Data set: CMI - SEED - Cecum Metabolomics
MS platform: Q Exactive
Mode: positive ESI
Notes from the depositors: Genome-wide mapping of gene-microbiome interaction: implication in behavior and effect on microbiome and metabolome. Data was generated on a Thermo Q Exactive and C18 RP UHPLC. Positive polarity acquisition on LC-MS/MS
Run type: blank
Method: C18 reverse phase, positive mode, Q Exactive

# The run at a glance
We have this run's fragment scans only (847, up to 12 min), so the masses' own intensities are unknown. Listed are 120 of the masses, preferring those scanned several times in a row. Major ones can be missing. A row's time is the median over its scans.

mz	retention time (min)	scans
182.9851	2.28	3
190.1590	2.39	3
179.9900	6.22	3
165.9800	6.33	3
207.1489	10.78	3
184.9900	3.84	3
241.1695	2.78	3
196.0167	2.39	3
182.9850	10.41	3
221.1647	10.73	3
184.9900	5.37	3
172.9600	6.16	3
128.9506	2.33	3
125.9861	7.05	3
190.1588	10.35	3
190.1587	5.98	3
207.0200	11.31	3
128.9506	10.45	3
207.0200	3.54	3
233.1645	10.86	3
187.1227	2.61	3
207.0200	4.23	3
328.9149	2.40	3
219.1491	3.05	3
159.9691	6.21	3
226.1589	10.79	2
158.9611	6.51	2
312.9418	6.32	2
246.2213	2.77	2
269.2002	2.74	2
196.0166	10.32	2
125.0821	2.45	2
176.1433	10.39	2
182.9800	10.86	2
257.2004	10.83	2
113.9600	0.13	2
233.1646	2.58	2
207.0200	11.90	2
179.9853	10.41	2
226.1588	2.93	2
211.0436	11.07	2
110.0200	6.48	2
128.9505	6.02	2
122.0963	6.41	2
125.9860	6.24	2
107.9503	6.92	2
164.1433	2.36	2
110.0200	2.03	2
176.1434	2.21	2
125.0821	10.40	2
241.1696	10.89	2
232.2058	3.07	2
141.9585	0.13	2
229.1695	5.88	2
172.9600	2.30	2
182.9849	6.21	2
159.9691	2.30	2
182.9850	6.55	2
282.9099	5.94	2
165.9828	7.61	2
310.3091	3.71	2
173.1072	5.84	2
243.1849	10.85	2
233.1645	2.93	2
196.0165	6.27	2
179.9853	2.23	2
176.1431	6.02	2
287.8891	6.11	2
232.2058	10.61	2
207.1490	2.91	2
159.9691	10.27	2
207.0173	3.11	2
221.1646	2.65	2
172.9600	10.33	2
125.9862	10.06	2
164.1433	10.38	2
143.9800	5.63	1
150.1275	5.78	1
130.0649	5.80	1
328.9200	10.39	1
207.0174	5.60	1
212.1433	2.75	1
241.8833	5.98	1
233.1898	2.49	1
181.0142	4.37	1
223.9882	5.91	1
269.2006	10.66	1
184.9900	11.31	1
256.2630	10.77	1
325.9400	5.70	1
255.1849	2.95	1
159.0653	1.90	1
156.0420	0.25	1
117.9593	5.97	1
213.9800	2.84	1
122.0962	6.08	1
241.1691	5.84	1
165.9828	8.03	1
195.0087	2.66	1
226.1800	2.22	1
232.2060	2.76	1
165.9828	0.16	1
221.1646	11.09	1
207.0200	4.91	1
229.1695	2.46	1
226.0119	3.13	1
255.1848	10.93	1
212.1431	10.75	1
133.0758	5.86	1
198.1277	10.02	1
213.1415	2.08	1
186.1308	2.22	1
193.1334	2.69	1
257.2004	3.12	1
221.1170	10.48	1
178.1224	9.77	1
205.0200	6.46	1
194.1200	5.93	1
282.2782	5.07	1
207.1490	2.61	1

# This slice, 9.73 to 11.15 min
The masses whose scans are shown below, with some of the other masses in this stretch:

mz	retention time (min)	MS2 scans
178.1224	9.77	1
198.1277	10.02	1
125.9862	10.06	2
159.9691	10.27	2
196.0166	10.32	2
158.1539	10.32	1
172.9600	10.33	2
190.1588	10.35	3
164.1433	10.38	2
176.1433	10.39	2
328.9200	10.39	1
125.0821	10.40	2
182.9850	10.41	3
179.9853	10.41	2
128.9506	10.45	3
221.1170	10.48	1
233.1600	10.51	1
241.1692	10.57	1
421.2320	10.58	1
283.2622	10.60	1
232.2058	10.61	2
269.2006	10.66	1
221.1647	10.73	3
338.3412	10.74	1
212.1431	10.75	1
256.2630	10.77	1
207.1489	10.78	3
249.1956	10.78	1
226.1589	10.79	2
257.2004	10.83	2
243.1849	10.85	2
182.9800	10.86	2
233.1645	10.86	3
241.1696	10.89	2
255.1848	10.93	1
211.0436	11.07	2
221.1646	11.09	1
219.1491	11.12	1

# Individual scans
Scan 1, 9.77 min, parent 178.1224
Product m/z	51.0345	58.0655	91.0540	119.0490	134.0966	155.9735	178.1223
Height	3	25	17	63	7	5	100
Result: Composition C11H16NO+; not identified further. Estimated probability 1.00.
Possible structures for C11H16NO [M]+ (probability): (3-formylphenyl)methyl-trimethylazanium, C[N+](C)(C)Cc1cccc(C=O)c1 (0.18); (2-formylphenyl)methyl-trimethylazanium, C[N+](C)(C)Cc1ccccc1C=O (0.18); trimethyl(phenacyl)azanium, C[N+](C)(C)CC(=O)c1ccccc1 (0.16); (4-formylphenyl)methyl-trimethylazanium, C[N+](C)(C)Cc1ccc(C=O)cc1 (0.04); other (0.44)
Peak assignments: 58.0655 C3H8N+; 91.0540 C7H7+ loss of C4H9NO; 119.0490 C8H7O+ loss of C3H9N; 134.0966 C9H12N+ loss of C2H4O; 178.1223 C11H16NO+ precursor

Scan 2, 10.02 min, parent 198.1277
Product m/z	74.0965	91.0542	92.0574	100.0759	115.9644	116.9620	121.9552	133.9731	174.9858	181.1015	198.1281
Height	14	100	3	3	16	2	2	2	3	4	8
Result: Composition C14H16N+; not identified further. Estimated probability 1.00. Likely class: Benzene and substituted derivatives.
Peak assignments: 91.0542 C7H7+; 198.1281 C14H16N+ precursor

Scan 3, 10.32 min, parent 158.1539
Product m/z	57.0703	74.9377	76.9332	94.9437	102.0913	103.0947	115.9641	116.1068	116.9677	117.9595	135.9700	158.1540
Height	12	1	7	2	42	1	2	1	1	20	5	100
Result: Ion C9H20NO+, likely [M+H]+ of C9H19NO; structure open. Estimated probability 0.91.
Peak assignments: 57.0703 C4H9+; 102.0913 C5H12NO+ loss of C4H8; 158.1540 C9H20NO+ precursor

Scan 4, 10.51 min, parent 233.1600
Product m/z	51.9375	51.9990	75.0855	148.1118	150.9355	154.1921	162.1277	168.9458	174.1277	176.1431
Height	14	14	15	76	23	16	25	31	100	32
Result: Not annotated.

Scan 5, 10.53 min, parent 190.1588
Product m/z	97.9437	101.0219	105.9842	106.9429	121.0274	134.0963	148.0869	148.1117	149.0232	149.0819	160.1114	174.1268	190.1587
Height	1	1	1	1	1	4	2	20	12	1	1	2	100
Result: Composition C13H20N+; not identified further. Estimated probability 1.00.
Peak assignments: 134.0963 C9H12N+ loss of C4H8; 148.1117 C10H14N+ loss of C3H6; 160.1114 C11H14N+ loss of C2H6; 174.1268 C12H16N+ loss of CH4; 190.1587 C13H20N+ precursor

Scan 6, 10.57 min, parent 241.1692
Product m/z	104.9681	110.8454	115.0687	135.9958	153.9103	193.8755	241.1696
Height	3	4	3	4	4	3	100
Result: Tentative composition C16H21N2+.

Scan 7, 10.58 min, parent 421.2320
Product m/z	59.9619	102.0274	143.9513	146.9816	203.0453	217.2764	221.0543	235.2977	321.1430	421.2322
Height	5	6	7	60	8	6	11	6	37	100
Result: Ion C18H39NaO7P+, likely [M+Na]+ of C18H39O7P; structure open. Estimated probability 0.98.
Peak assignments: 146.9816 C2H5NaO4P+; 221.0543 C6H15NaO5P+; 321.1430 C12H27NaO6P+; 421.2322 C18H39NaO7P+ precursor

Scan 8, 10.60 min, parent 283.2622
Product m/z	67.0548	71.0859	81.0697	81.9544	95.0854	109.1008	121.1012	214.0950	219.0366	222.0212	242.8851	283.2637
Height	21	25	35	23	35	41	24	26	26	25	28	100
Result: Ion C18H35O2+, likely [M+H]+ of C18H34O2; structure open. Estimated probability 0.83.
Peak assignments: 67.0548 C5H7+; 71.0859 C5H11+; 81.0697 C6H9+; 95.0854 C7H11+; 109.1008 C8H13+; 121.1012 C9H13+; 283.2637 C18H35O2+ precursor

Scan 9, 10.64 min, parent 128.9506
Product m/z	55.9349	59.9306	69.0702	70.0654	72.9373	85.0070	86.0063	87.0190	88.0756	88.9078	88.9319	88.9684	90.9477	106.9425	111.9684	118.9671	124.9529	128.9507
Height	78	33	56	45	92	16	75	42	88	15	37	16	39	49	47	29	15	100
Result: Likely inorganic or metal-containing ion. This scan alone may not settle the call. Estimated probability 0.78.

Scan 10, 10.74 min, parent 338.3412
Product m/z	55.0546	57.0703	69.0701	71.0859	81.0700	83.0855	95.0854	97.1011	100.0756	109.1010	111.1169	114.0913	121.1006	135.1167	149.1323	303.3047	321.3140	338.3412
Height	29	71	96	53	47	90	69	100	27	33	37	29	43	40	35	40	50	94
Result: FA 22:1 amide, C22H43NO, [M+H]+ (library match).
Peak assignments: 55.0546 C4H7+; 57.0703 C4H9+; 69.0701 C5H9+; 71.0859 C5H11+; 81.0700 C6H9+; 83.0855 C6H11+; 95.0854 C7H11+; 97.1011 C7H13+; 100.0756 C5H10NO+; 109.1010 C8H13+; 111.1169 C8H15+; 114.0913 C6H12NO+; 121.1006 C9H13+; 135.1167 C10H15+; 149.1323 C11H17+; 303.3047 C22H39+ loss of H2O + NH3; 321.3140 C22H41O+ loss of NH3; 338.3412 C22H44NO+ precursor

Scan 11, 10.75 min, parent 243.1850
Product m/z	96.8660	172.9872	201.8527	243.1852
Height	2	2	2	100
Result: Tentative composition C16H23N2+. Another ion of the same compound would help confirm this.

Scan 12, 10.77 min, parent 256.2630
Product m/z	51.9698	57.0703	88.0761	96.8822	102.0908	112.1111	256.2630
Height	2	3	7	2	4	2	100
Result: Ion C16H34NO+, likely [M+H]+ of C16H33NO; structure open. Estimated probability 0.95.
Possible structures for C16H33NO [M+H]+ (probability): Palmitamide, CCCCCCCCCCCCCCCC(N)=O (0.24); 4-Dodecylmorpholine, CCCCCCCCCCCCN1CCOCC1 (0.04); other (0.72)
Peak assignments: 57.0703 C4H9+; 88.0761 C4H10NO+; 102.0908 C5H12NO+; 112.1111 C7H14N+; 256.2630 C16H34NO+ precursor

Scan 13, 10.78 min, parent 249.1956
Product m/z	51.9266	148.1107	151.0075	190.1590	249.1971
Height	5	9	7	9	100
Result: Tentative composition C15H25N2O+.

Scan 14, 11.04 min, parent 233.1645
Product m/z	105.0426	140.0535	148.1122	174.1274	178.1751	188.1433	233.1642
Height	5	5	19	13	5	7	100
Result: Composition C14H21N2O+; not identified further. Estimated probability 0.99.
Peak assignments: 148.1122 C10H14N+ loss of C4H7NO; 174.1274 C12H16N+ loss of C2H5NO; 188.1433 C13H18N+ loss of CH3NO; 233.1642 C14H21N2O+ precursor

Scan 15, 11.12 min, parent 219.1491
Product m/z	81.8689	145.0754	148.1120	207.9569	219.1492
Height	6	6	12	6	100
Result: Ion C13H19N2O+, likely [M+H]+ of C13H18N2O; structure open. Estimated probability 0.91.
Peak assignments: 145.0754 C9H9N2+ loss of C4H10O; 148.1120 C10H14N+ loss of C3H5NO; 219.1492 C13H19N2O+ precursor

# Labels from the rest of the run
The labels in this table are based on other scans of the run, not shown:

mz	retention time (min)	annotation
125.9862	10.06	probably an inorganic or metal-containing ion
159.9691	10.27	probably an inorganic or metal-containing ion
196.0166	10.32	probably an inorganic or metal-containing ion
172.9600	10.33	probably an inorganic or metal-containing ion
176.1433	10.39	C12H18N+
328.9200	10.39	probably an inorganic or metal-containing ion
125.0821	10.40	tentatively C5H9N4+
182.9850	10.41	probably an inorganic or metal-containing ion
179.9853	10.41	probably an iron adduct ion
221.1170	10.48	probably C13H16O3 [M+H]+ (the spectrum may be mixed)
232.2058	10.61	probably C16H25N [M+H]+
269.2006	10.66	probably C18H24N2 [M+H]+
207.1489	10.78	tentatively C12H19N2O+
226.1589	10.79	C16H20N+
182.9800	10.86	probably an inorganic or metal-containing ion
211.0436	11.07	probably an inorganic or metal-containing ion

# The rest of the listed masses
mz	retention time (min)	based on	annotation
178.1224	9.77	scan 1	C11H16NO+
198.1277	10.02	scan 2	C14H16N+
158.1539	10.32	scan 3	probably C9H19NO [M+H]+
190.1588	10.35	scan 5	C13H20N+
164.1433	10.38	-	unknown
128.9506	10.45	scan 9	probably an inorganic or metal-containing ion
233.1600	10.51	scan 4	unknown
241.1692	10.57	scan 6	tentatively C16H21N2+
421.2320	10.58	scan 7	probably C18H39O7P [M+Na]+
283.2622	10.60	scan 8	probably C18H34O2 [M+H]+
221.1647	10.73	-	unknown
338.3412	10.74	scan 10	putatively FA 22:1 amide, C22H43NO [M+H]+, usually a lab contaminant
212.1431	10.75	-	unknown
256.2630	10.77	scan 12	probably C16H33NO [M+H]+
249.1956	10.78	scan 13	tentatively C15H25N2O+
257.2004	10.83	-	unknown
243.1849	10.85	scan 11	tentatively C16H23N2+
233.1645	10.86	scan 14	C14H21N2O+
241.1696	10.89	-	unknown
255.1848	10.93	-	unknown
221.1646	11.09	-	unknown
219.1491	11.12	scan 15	probably C13H18N2O [M+H]+